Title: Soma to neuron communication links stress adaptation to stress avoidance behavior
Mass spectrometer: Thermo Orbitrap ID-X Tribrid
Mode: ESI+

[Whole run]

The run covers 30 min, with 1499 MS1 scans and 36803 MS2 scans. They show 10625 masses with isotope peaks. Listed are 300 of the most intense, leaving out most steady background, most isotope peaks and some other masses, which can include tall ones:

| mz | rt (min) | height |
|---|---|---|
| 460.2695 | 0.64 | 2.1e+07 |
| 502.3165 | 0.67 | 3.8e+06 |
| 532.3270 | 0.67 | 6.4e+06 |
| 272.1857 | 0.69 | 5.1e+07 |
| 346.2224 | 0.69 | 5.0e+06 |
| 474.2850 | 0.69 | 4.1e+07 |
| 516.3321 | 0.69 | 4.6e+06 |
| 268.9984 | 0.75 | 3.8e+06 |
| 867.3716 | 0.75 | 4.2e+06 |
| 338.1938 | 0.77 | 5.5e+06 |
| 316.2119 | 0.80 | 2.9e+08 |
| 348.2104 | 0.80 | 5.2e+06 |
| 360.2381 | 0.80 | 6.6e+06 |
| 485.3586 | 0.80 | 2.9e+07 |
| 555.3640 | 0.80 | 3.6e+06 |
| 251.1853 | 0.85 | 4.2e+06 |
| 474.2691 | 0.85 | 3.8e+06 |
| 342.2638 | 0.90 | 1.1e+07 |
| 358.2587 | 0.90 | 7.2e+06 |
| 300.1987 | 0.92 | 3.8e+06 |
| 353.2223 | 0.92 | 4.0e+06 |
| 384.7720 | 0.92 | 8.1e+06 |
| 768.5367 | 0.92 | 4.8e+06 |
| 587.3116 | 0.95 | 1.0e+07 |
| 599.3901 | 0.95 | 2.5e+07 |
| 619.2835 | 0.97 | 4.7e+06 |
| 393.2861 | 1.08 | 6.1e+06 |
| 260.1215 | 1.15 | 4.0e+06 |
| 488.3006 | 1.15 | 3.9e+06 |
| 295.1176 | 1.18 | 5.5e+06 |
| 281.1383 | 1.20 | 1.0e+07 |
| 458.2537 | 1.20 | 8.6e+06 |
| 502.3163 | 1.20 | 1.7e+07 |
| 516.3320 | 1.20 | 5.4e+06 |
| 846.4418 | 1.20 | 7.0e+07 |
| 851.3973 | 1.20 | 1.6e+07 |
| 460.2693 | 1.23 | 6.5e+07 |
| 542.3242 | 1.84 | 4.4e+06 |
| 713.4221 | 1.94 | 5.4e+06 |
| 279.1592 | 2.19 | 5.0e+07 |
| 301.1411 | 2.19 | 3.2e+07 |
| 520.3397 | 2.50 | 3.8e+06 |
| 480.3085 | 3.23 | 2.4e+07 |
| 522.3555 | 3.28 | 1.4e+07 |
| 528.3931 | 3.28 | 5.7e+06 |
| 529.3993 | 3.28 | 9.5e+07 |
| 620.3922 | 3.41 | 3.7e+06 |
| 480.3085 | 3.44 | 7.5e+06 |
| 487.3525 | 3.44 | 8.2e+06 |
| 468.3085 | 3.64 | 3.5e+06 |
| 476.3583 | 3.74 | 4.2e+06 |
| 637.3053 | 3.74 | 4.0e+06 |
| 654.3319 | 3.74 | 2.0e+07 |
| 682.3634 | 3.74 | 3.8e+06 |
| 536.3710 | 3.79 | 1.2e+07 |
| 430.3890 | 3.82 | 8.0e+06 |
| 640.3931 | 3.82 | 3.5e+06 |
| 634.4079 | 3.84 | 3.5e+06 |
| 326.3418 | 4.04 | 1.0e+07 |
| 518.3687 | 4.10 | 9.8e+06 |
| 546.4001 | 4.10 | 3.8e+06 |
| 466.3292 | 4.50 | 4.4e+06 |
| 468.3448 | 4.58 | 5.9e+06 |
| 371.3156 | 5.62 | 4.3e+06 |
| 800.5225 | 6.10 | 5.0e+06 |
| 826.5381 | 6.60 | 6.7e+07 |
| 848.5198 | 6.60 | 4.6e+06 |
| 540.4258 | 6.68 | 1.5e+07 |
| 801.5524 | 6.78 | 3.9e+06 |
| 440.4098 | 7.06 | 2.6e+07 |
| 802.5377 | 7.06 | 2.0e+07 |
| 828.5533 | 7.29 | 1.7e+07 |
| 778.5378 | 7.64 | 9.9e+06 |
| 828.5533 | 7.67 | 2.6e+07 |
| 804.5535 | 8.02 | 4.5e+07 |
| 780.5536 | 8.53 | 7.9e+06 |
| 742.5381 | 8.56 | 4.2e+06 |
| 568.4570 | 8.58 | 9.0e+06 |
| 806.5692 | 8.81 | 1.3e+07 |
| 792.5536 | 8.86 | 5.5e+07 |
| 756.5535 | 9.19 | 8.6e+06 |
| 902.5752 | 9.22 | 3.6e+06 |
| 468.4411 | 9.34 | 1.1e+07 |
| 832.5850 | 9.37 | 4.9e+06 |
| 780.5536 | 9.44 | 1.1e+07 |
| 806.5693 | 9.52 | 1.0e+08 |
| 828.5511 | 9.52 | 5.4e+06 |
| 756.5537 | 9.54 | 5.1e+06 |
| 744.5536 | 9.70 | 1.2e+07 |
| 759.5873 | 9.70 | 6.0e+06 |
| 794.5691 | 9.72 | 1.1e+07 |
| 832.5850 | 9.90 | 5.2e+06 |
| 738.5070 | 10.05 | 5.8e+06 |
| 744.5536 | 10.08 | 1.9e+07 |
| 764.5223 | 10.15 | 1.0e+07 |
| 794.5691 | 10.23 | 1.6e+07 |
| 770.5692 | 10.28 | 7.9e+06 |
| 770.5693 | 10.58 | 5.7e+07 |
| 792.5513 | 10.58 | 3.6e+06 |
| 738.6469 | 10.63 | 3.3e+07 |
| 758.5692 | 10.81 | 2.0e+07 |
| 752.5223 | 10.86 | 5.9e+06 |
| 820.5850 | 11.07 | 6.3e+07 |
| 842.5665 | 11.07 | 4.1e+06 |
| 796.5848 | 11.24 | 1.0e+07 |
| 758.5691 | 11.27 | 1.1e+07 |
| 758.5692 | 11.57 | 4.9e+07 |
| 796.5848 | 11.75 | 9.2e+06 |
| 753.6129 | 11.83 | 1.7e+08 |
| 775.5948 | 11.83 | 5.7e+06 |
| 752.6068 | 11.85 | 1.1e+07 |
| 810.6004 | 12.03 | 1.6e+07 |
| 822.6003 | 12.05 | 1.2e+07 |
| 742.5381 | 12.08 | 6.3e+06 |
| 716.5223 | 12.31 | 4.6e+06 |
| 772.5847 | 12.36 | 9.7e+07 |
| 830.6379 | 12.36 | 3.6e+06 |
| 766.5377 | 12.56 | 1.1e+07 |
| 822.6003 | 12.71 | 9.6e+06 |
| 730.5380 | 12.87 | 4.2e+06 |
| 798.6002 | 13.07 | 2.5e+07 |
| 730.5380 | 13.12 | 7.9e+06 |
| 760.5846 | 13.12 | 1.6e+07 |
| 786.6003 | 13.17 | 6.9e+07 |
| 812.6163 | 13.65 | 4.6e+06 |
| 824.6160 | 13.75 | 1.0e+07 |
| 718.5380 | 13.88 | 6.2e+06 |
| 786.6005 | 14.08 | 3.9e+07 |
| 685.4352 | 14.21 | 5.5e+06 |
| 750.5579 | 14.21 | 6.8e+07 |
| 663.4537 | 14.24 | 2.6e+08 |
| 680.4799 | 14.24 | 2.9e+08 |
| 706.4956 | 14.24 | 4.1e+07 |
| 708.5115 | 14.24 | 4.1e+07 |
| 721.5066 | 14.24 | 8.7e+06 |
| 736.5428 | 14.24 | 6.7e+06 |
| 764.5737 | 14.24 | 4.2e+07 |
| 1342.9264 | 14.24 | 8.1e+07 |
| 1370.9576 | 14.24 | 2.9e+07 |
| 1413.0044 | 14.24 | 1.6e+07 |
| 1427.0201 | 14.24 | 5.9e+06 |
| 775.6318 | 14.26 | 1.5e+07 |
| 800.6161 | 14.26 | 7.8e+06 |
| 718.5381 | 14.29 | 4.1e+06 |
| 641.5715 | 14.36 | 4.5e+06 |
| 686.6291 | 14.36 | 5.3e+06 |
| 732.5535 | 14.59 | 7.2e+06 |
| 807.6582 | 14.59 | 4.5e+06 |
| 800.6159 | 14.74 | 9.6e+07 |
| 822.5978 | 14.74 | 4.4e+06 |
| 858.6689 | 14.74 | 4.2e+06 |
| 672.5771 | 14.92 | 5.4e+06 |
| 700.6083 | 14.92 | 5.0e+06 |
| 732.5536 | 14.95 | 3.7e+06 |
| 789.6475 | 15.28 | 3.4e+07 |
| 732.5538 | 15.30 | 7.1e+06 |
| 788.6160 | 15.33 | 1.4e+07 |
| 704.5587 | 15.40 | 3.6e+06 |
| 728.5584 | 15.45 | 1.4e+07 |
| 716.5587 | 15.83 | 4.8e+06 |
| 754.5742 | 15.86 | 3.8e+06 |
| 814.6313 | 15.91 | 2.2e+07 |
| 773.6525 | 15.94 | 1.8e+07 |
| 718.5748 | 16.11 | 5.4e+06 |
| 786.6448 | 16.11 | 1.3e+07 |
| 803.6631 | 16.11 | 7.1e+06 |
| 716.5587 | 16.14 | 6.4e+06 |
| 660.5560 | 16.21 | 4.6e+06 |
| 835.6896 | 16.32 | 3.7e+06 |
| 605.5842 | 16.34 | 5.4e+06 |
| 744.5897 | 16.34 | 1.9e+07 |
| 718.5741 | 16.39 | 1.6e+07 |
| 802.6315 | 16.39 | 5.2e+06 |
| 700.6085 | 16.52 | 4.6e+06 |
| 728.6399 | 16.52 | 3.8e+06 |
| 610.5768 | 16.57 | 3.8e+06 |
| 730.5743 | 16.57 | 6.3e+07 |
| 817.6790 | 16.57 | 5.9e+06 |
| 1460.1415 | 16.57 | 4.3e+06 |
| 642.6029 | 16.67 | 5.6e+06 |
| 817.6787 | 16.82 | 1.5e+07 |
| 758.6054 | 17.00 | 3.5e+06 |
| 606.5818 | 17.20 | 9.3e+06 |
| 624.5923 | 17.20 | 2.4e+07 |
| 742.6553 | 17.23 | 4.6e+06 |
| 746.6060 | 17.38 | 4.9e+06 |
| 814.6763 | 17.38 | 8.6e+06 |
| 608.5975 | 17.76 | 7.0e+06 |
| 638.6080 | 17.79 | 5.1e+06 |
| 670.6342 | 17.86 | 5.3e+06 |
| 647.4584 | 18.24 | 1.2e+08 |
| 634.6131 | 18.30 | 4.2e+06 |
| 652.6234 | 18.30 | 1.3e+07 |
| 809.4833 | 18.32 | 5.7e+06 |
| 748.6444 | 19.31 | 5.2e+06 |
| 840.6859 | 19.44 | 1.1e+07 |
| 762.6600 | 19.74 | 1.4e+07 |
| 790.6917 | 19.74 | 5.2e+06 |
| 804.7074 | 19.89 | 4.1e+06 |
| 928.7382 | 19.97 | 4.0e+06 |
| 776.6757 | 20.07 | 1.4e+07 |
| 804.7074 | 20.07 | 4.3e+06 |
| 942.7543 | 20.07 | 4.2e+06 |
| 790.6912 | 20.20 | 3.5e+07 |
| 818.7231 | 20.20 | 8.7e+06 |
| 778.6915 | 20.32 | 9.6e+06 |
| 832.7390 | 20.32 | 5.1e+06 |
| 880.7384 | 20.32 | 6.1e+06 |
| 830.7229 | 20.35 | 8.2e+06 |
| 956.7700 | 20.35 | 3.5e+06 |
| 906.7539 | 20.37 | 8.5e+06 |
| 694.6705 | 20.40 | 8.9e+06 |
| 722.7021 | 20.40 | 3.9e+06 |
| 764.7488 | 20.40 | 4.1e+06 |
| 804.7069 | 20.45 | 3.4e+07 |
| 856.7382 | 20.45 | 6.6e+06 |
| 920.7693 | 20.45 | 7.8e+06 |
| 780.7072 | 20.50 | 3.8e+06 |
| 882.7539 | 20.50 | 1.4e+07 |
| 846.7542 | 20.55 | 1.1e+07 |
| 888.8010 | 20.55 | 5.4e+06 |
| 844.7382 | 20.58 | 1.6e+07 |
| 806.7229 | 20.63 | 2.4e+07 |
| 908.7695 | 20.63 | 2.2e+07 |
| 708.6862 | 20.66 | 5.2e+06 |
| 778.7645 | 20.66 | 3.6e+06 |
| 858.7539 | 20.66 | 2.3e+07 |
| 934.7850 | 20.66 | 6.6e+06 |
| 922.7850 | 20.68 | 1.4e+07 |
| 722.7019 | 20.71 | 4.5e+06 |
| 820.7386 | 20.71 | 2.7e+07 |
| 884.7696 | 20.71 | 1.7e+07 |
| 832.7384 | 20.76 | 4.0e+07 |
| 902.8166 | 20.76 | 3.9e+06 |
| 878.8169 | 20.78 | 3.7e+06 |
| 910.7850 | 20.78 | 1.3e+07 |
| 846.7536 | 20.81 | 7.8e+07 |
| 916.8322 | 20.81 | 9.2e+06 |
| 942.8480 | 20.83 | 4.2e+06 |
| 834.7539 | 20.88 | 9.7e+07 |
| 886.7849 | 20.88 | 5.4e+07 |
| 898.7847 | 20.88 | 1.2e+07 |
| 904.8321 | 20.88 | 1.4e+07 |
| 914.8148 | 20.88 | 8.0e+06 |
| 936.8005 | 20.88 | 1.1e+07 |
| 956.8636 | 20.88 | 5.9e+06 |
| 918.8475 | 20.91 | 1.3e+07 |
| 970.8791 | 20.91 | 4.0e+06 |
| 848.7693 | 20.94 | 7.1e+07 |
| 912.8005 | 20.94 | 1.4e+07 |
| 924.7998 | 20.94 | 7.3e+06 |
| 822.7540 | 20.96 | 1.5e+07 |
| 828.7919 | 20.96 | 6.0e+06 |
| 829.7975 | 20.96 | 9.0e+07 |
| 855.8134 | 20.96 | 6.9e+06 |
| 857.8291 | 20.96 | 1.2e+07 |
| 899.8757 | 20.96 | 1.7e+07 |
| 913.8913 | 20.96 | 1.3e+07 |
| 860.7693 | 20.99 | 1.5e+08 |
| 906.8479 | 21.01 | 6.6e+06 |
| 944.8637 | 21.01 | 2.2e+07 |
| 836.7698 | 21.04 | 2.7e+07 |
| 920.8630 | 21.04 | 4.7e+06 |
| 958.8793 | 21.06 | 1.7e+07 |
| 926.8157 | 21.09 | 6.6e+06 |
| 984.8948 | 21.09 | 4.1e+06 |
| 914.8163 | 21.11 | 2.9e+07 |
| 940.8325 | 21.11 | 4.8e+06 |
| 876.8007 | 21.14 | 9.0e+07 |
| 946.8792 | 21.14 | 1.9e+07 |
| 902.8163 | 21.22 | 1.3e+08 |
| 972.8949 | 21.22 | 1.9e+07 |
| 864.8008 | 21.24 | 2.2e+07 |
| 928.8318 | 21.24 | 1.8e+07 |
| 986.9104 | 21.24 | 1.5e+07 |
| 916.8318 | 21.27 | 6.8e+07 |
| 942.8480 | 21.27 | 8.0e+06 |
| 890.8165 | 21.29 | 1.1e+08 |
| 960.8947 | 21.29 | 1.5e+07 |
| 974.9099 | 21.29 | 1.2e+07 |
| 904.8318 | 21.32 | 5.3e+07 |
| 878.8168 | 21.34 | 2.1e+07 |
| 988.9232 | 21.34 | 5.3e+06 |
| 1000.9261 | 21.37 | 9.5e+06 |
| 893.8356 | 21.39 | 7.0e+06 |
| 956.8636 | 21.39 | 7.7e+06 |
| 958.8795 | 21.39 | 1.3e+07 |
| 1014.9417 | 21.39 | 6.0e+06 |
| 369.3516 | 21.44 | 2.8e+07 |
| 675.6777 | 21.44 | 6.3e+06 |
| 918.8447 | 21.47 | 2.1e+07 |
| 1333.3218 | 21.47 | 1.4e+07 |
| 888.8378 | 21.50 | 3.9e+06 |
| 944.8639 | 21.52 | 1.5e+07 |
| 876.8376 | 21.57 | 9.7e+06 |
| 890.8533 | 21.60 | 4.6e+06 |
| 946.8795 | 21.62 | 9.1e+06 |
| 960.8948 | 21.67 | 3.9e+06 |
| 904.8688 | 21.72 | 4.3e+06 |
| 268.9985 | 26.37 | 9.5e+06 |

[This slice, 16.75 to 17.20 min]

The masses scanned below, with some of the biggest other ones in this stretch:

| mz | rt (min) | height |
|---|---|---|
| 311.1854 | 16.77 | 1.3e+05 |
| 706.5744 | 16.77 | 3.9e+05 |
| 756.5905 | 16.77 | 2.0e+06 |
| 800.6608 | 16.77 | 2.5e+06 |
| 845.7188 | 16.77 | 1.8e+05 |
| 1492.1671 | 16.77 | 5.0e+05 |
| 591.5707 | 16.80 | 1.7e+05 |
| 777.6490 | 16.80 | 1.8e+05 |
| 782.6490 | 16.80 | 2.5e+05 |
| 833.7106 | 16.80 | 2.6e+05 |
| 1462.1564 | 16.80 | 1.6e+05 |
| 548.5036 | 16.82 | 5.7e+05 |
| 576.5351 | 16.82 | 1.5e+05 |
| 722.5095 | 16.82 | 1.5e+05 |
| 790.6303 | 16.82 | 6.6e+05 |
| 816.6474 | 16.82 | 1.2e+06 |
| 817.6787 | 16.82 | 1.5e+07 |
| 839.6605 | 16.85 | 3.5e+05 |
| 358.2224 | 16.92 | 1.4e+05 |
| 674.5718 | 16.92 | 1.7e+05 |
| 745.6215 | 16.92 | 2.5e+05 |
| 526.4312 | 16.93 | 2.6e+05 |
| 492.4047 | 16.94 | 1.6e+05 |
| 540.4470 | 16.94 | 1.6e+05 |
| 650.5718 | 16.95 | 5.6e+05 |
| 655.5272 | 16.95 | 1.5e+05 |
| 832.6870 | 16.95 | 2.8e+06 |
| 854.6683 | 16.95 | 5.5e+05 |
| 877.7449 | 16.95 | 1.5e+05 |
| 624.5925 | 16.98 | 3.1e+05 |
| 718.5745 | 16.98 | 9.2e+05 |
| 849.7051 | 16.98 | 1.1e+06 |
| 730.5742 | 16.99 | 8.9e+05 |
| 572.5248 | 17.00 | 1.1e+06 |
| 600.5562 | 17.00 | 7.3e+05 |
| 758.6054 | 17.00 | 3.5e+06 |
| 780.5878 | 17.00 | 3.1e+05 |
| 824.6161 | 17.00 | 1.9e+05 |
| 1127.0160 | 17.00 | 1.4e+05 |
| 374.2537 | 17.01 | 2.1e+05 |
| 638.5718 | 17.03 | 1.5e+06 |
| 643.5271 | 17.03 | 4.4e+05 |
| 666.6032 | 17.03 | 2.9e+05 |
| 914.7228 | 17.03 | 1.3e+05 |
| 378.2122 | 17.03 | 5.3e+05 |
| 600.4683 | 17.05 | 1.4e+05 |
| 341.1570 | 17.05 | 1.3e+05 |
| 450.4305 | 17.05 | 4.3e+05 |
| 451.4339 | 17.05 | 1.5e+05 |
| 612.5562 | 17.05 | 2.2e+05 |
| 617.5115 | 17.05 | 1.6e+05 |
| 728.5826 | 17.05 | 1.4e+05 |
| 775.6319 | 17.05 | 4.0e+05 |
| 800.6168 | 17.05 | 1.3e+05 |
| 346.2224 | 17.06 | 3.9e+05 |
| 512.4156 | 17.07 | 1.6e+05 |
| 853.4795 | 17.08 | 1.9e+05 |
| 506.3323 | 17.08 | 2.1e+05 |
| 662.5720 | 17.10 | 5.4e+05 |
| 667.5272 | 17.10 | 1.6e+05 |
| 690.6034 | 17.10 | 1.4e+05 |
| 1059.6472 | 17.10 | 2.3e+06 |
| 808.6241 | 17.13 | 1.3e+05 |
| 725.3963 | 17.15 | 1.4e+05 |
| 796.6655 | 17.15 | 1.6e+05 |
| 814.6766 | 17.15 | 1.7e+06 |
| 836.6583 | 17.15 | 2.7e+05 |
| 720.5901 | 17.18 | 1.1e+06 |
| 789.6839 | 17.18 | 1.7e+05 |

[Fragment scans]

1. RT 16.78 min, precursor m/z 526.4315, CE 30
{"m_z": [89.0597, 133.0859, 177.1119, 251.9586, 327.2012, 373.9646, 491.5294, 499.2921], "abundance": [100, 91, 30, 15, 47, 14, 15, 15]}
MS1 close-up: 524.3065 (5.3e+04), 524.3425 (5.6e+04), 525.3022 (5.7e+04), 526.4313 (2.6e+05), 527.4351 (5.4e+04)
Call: Ion C27H60NO8+, likely [M+NH4]+ of C27H56O8; structure open. (p = 0.96). Class: Organooxygen compounds.
Assigned peaks:
  327.2012 = C14H31O8+ loss of C13H29N
Candidates for C27H56O8 [M+NH4]+, with the chance of each:
  CCCCCCCCCCCCCOCCOCCOCCOCCOCCOCCOCCO (19%)
  CCCCCCCCCCCC(C)OCCOCCOCCOCCOCCOCCOCCO (in silico) (10%)
  other (71%)

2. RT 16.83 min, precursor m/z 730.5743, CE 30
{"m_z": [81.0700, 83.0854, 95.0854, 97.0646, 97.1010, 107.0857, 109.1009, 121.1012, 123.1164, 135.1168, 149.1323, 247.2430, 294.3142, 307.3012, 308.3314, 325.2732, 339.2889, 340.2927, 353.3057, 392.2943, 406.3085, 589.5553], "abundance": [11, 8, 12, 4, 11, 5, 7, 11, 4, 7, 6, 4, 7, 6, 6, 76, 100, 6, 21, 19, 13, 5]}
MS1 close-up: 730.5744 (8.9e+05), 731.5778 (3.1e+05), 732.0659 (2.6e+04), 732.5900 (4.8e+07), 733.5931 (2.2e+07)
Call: Ion C41H81NO7P+, likely [M+H]+ of C41H80NO7P; structure open. (p = 0.99).
Assigned peaks:
  589.5553 = C39H73O3+ loss of C2H8NO4P
  406.3085 = C21H45NO4P+
  392.2943 = C27H38NO+
  339.2889 = C21H39O3+
  325.2732 = C20H37O3+
  308.3314 = C21H42N+
  294.3142 = C20H40N+
  149.1323 = C11H17+
  135.1168 = C10H15+
  123.1164 = C9H15+
  121.1012 = C9H13+
  109.1009 = C8H13+
  107.0857 = C8H11+
  97.1010 = C7H13+
  97.0646 = C6H9O+
  95.0854 = C7H11+
  83.0854 = C6H11+
  81.0700 = C6H9+

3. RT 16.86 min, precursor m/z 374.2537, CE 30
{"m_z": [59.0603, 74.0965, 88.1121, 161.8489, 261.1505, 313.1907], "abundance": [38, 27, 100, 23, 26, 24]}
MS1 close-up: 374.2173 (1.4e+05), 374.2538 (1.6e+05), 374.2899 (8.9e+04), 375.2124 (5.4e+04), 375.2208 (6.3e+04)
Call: Ion formula probably C19H36NO6+. This scan alone may not settle the call. (p = 0.86) The spectrum may be mixed.
Assigned peaks:
  88.1121 = C5H14N+
  74.0965 = C4H12N+

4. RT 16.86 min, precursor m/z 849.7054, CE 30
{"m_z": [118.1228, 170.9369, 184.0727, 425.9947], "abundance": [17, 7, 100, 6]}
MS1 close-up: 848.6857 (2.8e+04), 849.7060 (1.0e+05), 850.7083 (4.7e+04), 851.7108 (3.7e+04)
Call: Likely the lipid PC 39:0 (C47H94NO8P, [M+NH4]+). (p = 0.72).
Assigned peaks:
  184.0727 = C5H15NO4P+
  118.1228 = C6H16NO+

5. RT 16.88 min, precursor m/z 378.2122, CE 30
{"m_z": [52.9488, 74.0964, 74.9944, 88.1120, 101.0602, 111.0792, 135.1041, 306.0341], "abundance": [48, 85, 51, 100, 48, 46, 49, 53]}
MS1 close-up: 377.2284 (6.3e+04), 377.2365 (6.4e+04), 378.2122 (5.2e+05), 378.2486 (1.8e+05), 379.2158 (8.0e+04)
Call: Composition C17H32NO8+; not identified further. This scan alone may not settle the call. (p = 0.93).
Assigned peaks:
  101.0602 = C5H9O2+

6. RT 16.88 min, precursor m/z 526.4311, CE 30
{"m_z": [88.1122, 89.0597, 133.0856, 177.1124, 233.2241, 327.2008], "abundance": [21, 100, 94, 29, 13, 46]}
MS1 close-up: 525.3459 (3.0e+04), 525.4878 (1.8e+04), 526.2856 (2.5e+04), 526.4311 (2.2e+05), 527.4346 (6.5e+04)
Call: Composition C27H60NO8+; not identified further. (p = 0.99). Class: Organooxygen compounds.
Assigned peaks:
  327.2008 = C14H31O8+ loss of C13H29N

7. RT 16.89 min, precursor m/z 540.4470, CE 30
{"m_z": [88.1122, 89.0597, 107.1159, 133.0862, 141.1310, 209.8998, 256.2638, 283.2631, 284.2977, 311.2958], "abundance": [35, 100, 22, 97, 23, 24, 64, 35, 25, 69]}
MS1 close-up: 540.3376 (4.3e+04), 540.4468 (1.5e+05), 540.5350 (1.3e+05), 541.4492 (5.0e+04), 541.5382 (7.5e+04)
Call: Composition C28H62NO8+; not identified further. (p = 0.97). Class: Organooxygen compounds.
Assigned peaks:
  283.2631 = C18H35O2+
  256.2638 = C16H34NO+

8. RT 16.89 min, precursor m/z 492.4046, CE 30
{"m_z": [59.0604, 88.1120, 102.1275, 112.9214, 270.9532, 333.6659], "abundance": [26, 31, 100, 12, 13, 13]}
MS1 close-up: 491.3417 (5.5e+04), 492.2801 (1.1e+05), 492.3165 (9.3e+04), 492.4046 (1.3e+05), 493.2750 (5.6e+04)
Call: Ion formula probably C30H54NO4+. (p = 0.65) The spectrum may be mixed.
Assigned peaks:
  102.1275 = C6H16N+
  88.1120 = C5H14N+

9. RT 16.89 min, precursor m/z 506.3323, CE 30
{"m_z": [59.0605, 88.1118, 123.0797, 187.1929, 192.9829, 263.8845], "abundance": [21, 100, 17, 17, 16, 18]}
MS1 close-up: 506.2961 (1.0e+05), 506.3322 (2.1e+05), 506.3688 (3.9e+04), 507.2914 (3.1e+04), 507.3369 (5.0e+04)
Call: Low-mass fragments fit 88.1118 C5H14N+, 59.0605 C2H7N2+.

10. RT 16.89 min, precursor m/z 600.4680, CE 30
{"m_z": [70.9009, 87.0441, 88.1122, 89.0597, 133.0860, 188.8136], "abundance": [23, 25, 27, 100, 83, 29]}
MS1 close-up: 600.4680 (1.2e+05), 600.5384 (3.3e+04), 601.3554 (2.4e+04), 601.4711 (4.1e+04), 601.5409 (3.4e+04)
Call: Composition C30H66NO10+; not identified further. (p = 0.90). Class: Organooxygen compounds.
Assigned peaks:
  133.0860 = C6H13O3+
  89.0597 = C4H9O2+
  87.0441 = C4H7O2+

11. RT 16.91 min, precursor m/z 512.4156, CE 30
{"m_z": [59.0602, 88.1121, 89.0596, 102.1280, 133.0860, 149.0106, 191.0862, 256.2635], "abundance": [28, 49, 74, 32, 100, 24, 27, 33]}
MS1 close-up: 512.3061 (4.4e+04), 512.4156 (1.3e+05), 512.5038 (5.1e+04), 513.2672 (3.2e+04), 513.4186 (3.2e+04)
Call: Composition C26H58NO8+; not identified further. (p = 0.96). Class: Organooxygen compounds.
Assigned peaks:
  256.2635 = C16H34NO+
  133.0860 = C6H13O3+
  89.0596 = C4H9O2+

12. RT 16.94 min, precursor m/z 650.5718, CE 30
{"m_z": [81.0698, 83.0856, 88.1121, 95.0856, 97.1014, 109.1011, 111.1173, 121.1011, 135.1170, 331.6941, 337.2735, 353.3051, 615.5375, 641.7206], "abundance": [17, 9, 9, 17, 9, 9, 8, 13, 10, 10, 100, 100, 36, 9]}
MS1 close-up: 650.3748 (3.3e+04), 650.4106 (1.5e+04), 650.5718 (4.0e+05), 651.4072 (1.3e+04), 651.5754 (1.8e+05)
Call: Ion C40H76NO5+, likely [M+NH4]+ of C40H72O5; structure open. (p = 0.99). Class: Glycerolipids.
Assigned peaks:
  353.3051 = C22H41O3+
  337.2735 = C21H37O3+
  135.1170 = C10H15+
  121.1011 = C9H13+
  111.1173 = C8H15+
  109.1011 = C8H13+
  97.1014 = C7H13+
  95.0856 = C7H11+
  83.0856 = C6H11+
  81.0698 = C6H9+

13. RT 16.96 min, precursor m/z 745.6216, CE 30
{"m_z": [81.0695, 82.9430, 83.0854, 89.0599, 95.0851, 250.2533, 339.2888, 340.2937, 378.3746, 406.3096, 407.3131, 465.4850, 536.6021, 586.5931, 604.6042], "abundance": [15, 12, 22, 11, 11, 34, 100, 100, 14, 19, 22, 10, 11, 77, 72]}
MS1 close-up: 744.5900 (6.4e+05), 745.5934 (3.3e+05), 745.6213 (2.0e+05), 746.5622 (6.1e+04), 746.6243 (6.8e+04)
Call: Ion C42H86N2O6P+, likely [M+H]+ of C42H85N2O6P; structure open. (p = 0.97). Class: Organic phosphoric acids and derivatives.
Assigned peaks:
  406.3096 = C28H40NO+
  339.2888 = C21H39O3+
  250.2533 = C17H32N+
  95.0851 = C7H11+
  83.0854 = C6H11+
  81.0695 = C6H9+

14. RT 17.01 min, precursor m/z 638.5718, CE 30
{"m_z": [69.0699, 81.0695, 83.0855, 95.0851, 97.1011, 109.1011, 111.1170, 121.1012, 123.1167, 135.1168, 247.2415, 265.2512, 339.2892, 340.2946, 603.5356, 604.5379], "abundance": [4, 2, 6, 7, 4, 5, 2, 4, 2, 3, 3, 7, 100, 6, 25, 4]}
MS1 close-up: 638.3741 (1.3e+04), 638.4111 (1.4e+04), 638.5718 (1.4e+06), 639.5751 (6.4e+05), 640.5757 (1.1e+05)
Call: Lipid: DG 18:1_18:1 (C39H72O5, [M+NH4]+).
Assigned peaks:
  339.2892 = C21H39O3+
  265.2512 = C18H33O+
  109.1011 = C8H13+
  97.1011 = C7H13+
  95.0851 = C7H11+
  83.0855 = C6H11+

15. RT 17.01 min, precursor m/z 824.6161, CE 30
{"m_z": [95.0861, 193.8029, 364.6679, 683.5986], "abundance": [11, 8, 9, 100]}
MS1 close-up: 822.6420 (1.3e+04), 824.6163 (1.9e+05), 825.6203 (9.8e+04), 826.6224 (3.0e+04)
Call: Composition C47H87NO8P+; not identified further.

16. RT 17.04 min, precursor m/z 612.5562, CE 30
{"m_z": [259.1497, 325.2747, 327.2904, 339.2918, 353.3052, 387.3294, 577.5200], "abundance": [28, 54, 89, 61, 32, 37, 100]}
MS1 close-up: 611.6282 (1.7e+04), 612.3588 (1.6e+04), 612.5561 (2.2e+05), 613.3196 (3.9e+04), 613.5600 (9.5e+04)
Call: [M+NH4]+ of DG 34:1, C37H70O5 (rule-based lipid annotation).
Assigned peaks:
  353.3052 = C22H41O3+

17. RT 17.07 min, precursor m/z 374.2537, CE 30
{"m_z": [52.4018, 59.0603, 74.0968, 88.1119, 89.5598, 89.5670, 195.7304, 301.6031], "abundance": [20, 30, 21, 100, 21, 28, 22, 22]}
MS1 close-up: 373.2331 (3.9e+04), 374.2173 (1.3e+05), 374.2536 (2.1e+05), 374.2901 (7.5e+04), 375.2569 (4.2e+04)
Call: Ion formula probably C19H36NO6+. This scan alone may not settle the call. Some main peaks are unassigned, so the spectrum may be mixed. The spectrum may be mixed.

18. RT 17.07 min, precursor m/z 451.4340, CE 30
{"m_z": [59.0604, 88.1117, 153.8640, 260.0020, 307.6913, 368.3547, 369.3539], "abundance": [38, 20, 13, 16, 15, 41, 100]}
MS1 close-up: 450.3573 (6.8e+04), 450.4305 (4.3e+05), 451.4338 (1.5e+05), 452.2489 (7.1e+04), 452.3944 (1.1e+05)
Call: Ion formula probably C29H56NO2+. The selected precursor is its M+1 isotope peak.

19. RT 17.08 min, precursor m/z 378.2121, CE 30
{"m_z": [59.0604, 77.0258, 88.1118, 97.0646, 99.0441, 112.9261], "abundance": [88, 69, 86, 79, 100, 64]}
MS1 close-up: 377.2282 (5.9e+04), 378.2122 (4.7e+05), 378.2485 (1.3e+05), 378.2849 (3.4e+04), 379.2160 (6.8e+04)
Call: Composition C17H32NO8+; not identified further. This scan alone may not settle the call. (p = 0.94).
Assigned peaks:
  99.0441 = C5H7O2+
  97.0646 = C6H9O+

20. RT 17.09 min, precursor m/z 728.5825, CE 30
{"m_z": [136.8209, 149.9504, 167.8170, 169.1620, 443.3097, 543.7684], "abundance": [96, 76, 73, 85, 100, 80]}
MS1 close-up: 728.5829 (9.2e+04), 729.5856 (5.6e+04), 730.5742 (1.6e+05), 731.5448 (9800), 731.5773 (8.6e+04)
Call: Composition C45H78NO6+; not identified further. This scan alone may not settle the call. Some main peaks are unassigned, so the spectrum may be mixed.

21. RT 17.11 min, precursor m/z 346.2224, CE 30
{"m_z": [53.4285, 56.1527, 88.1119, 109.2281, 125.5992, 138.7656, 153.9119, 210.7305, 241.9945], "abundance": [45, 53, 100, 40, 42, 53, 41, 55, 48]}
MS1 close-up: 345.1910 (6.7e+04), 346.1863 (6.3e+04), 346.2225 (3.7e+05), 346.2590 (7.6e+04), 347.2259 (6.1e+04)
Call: Ion formula probably C17H32NO6+. This scan alone may not settle the call. Some main peaks are unassigned, so the spectrum may be mixed.

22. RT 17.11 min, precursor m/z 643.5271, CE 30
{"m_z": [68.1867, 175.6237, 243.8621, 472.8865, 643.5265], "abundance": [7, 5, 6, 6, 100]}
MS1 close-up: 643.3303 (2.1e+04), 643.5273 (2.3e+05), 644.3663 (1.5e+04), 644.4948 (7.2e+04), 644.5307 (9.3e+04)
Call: Appears at about the same time as scan 14, and the two masses fit one molecule, C39H72O5, as [M+NH4]+ there and [M+Na]+ here. The ion is then C39H72NaO5+.

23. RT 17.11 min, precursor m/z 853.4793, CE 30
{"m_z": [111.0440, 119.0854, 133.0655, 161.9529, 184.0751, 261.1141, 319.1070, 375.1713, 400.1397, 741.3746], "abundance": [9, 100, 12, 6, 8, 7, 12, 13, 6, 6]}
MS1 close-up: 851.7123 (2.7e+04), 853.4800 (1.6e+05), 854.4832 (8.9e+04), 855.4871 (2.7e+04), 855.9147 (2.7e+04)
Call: Low-mass fragments fit 119.0854 C9H11+, 111.0440 C6H7O2+.

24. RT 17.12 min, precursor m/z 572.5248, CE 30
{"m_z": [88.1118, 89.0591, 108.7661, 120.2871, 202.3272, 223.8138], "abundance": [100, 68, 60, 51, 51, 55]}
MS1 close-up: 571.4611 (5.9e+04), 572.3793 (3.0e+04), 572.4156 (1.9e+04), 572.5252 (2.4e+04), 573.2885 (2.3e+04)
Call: Ion formula probably C34H70NO5+. Some main peaks are unassigned, so the spectrum may be mixed. The spectrum may be mixed.

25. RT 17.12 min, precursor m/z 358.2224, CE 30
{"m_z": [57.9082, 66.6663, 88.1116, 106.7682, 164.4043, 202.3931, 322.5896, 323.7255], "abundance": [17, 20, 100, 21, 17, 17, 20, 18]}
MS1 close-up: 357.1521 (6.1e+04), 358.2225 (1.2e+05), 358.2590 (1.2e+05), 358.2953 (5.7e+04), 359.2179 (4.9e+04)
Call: Ion formula probably C18H32NO6+. This ion alone may not settle the call. Some main peaks are unassigned, so the spectrum may be mixed. The spectrum may be mixed.

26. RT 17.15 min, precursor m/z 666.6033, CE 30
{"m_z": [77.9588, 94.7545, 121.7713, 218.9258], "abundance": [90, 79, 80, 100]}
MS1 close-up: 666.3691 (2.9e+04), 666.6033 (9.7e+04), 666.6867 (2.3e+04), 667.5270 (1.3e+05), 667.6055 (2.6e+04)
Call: Ion formula probably C41H80NO5+. This scan alone may not settle the call. Some main peaks are unassigned, so the spectrum may be mixed.

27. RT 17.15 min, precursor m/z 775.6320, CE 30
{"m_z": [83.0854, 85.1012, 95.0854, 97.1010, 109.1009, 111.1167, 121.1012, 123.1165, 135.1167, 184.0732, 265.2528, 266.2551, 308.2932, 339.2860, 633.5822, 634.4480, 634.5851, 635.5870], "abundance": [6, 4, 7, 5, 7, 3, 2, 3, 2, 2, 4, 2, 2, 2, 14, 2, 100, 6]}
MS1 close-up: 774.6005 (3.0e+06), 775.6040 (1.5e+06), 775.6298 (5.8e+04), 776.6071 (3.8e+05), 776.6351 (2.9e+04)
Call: Ion formula probably C43H88N2O7P+. The spectrum may be mixed.

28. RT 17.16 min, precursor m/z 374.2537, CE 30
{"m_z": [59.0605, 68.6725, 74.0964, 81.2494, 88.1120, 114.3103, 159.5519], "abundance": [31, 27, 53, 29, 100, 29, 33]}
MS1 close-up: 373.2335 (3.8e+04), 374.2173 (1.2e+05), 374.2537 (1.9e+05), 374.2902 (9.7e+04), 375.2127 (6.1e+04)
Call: Ion formula probably C19H36NO6+. This scan alone may not settle the call. (p = 0.88) The spectrum may be mixed.
Assigned peaks:
  88.1120 = C5H14N+
  74.0964 = C4H12N+

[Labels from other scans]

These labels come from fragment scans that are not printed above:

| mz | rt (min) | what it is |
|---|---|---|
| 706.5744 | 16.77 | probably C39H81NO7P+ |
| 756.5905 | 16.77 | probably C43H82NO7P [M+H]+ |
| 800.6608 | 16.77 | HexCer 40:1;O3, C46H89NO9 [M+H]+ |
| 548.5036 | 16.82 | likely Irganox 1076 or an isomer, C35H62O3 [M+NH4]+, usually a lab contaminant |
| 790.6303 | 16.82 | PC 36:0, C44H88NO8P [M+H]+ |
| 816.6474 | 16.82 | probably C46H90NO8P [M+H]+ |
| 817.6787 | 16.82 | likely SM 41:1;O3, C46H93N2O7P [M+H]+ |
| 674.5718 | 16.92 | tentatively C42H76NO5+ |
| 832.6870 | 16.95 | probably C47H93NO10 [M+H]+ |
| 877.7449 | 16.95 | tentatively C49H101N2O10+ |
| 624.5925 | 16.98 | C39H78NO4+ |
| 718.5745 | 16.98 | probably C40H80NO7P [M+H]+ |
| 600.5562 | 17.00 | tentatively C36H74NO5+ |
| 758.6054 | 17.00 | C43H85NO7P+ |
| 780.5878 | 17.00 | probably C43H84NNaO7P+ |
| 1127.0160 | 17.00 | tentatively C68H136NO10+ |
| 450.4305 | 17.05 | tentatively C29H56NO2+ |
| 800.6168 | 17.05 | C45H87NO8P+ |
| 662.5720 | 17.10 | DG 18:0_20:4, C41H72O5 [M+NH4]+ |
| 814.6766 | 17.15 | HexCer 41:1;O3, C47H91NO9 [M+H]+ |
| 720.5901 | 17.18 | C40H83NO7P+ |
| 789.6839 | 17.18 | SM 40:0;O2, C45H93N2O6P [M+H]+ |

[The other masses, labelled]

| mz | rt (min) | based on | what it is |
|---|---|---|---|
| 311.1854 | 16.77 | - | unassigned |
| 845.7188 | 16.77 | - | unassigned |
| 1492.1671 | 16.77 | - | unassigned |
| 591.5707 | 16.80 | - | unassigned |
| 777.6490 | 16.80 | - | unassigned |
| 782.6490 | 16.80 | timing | probably [M+H-H2O]+ of the molecule that gives 800.6608 (HexCer 40:1;O3) |
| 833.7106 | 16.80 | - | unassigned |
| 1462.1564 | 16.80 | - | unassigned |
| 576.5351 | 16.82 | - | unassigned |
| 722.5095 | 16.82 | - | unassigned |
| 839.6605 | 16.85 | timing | probably [M+Na]+ of the molecule that gives 817.6787 (likely SM 41:1;O3) |
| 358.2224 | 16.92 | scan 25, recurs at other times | tentatively C18H32NO6+ (the spectrum may be mixed) (perhaps background, or a peak's tail) |
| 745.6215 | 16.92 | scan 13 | probably C42H85N2O6P [M+H]+ |
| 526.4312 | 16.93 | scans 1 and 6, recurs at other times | probably C27H56O8 [M+NH4]+ (perhaps background, or a peak's tail) |
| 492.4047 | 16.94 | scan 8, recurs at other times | tentatively C30H54NO4+ (the spectrum may be mixed) (perhaps background, or a peak's tail) |
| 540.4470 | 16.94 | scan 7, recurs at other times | C28H62NO8+ (perhaps background, or a peak's tail) |
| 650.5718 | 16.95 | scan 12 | probably C40H72O5 [M+NH4]+ |
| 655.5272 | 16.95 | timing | probably [M+Na]+ of the molecule that gives 650.5718 (C40H72O5) |
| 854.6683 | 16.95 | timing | probably [M+Na]+ of the molecule that gives 832.6870 (C47H93NO10) |
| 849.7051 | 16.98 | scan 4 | likely PC 39:0, C47H94NO8P [M+NH4]+ |
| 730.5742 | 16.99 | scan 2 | probably C41H80NO7P [M+H]+ |
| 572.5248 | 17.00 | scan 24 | tentatively C34H70NO5+ (the spectrum may be mixed) |
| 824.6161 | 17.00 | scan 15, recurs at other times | probably C47H87NO8P+ (perhaps background, or a peak's tail) |
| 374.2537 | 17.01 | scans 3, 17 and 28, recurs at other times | tentatively C19H36NO6+ (the spectrum may be mixed) (perhaps background, or a peak's tail) |
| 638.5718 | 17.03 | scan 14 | DG 18:1_18:1, C39H72O5 [M+NH4]+ |
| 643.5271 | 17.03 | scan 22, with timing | probably [M+Na]+ of the molecule that gives 638.5718 (DG 18:1_18:1) |
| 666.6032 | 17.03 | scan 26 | tentatively C41H80NO5+ (the spectrum may be mixed) |
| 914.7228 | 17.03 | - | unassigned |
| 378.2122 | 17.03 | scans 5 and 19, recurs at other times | probably C17H32NO8+ (perhaps background, or a peak's tail) |
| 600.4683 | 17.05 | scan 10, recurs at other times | C30H66NO10+ (perhaps background, or a peak's tail) |
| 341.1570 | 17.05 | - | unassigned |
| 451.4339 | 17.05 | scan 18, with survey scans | probably an isotope peak of 450.4305 |
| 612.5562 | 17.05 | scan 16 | DG 34:1, C37H70O5 [M+NH4]+ |
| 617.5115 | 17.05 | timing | probably [M+Na]+ of the molecule that gives 612.5562 (DG 34:1) |
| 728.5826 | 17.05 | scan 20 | probably C45H78NO6+ (the spectrum may be mixed) |
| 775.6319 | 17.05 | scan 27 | tentatively C43H88N2O7P+ (the spectrum may be mixed) |
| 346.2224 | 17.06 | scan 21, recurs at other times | tentatively C17H32NO6+ (the spectrum may be mixed) (perhaps background, or a peak's tail) |
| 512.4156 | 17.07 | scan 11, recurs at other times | C26H58NO8+ (perhaps background, or a peak's tail) |
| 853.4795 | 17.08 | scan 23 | unassigned |
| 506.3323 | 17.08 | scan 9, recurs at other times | unassigned (perhaps background, or a peak's tail) |
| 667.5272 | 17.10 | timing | probably [M+Na]+ of the molecule that gives 662.5720 (DG 18:0_20:4) |
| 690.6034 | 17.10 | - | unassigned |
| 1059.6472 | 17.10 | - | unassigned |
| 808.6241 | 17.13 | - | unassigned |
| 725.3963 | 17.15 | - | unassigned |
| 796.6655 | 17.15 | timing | probably [M+H-H2O]+ of the molecule that gives 814.6766 (HexCer 41:1;O3) |
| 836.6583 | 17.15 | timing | probably [M+Na]+ of the molecule that gives 814.6766 (HexCer 41:1;O3) |

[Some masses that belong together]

- At 16.77 min, 2 masses probably come from one molecule, HexCer 40:1;O3 (C46H89NO9): 800.6608 [M+H]+ and 782.6490 [M+H-H2O]+.
- At 16.82 min, 2 masses probably come from one molecule, likely SM 41:1;O3 (C46H93N2O7P): 817.6787 [M+H]+ and 839.6605 [M+Na]+.
- At 16.95 min, 2 masses probably come from one molecule, C40H72O5: 650.5718 [M+NH4]+ and 655.5272 [M+Na]+.
- At 16.95 min, 2 masses probably come from one molecule, C47H93NO10: 832.6870 [M+H]+ and 854.6683 [M+Na]+.
- At 17.03 min, 2 masses probably come from one molecule, DG 18:1_18:1 (C39H72O5): 638.5718 [M+NH4]+ and 643.5271 [M+Na]+.
- At 17.05 min, 2 masses probably come from one molecule, DG 34:1 (C37H70O5): 612.5562 [M+NH4]+ and 617.5115 [M+Na]+.
- At 17.10 min, 2 masses probably come from one molecule, DG 18:0_20:4 (C41H72O5): 662.5720 [M+NH4]+ and 667.5272 [M+Na]+.
- At 17.15 min, 3 masses probably come from one molecule, HexCer 41:1;O3 (C47H91NO9): 814.6766 [M+H]+, 836.6583 [M+Na]+ and 796.6655 [M+H-H2O]+.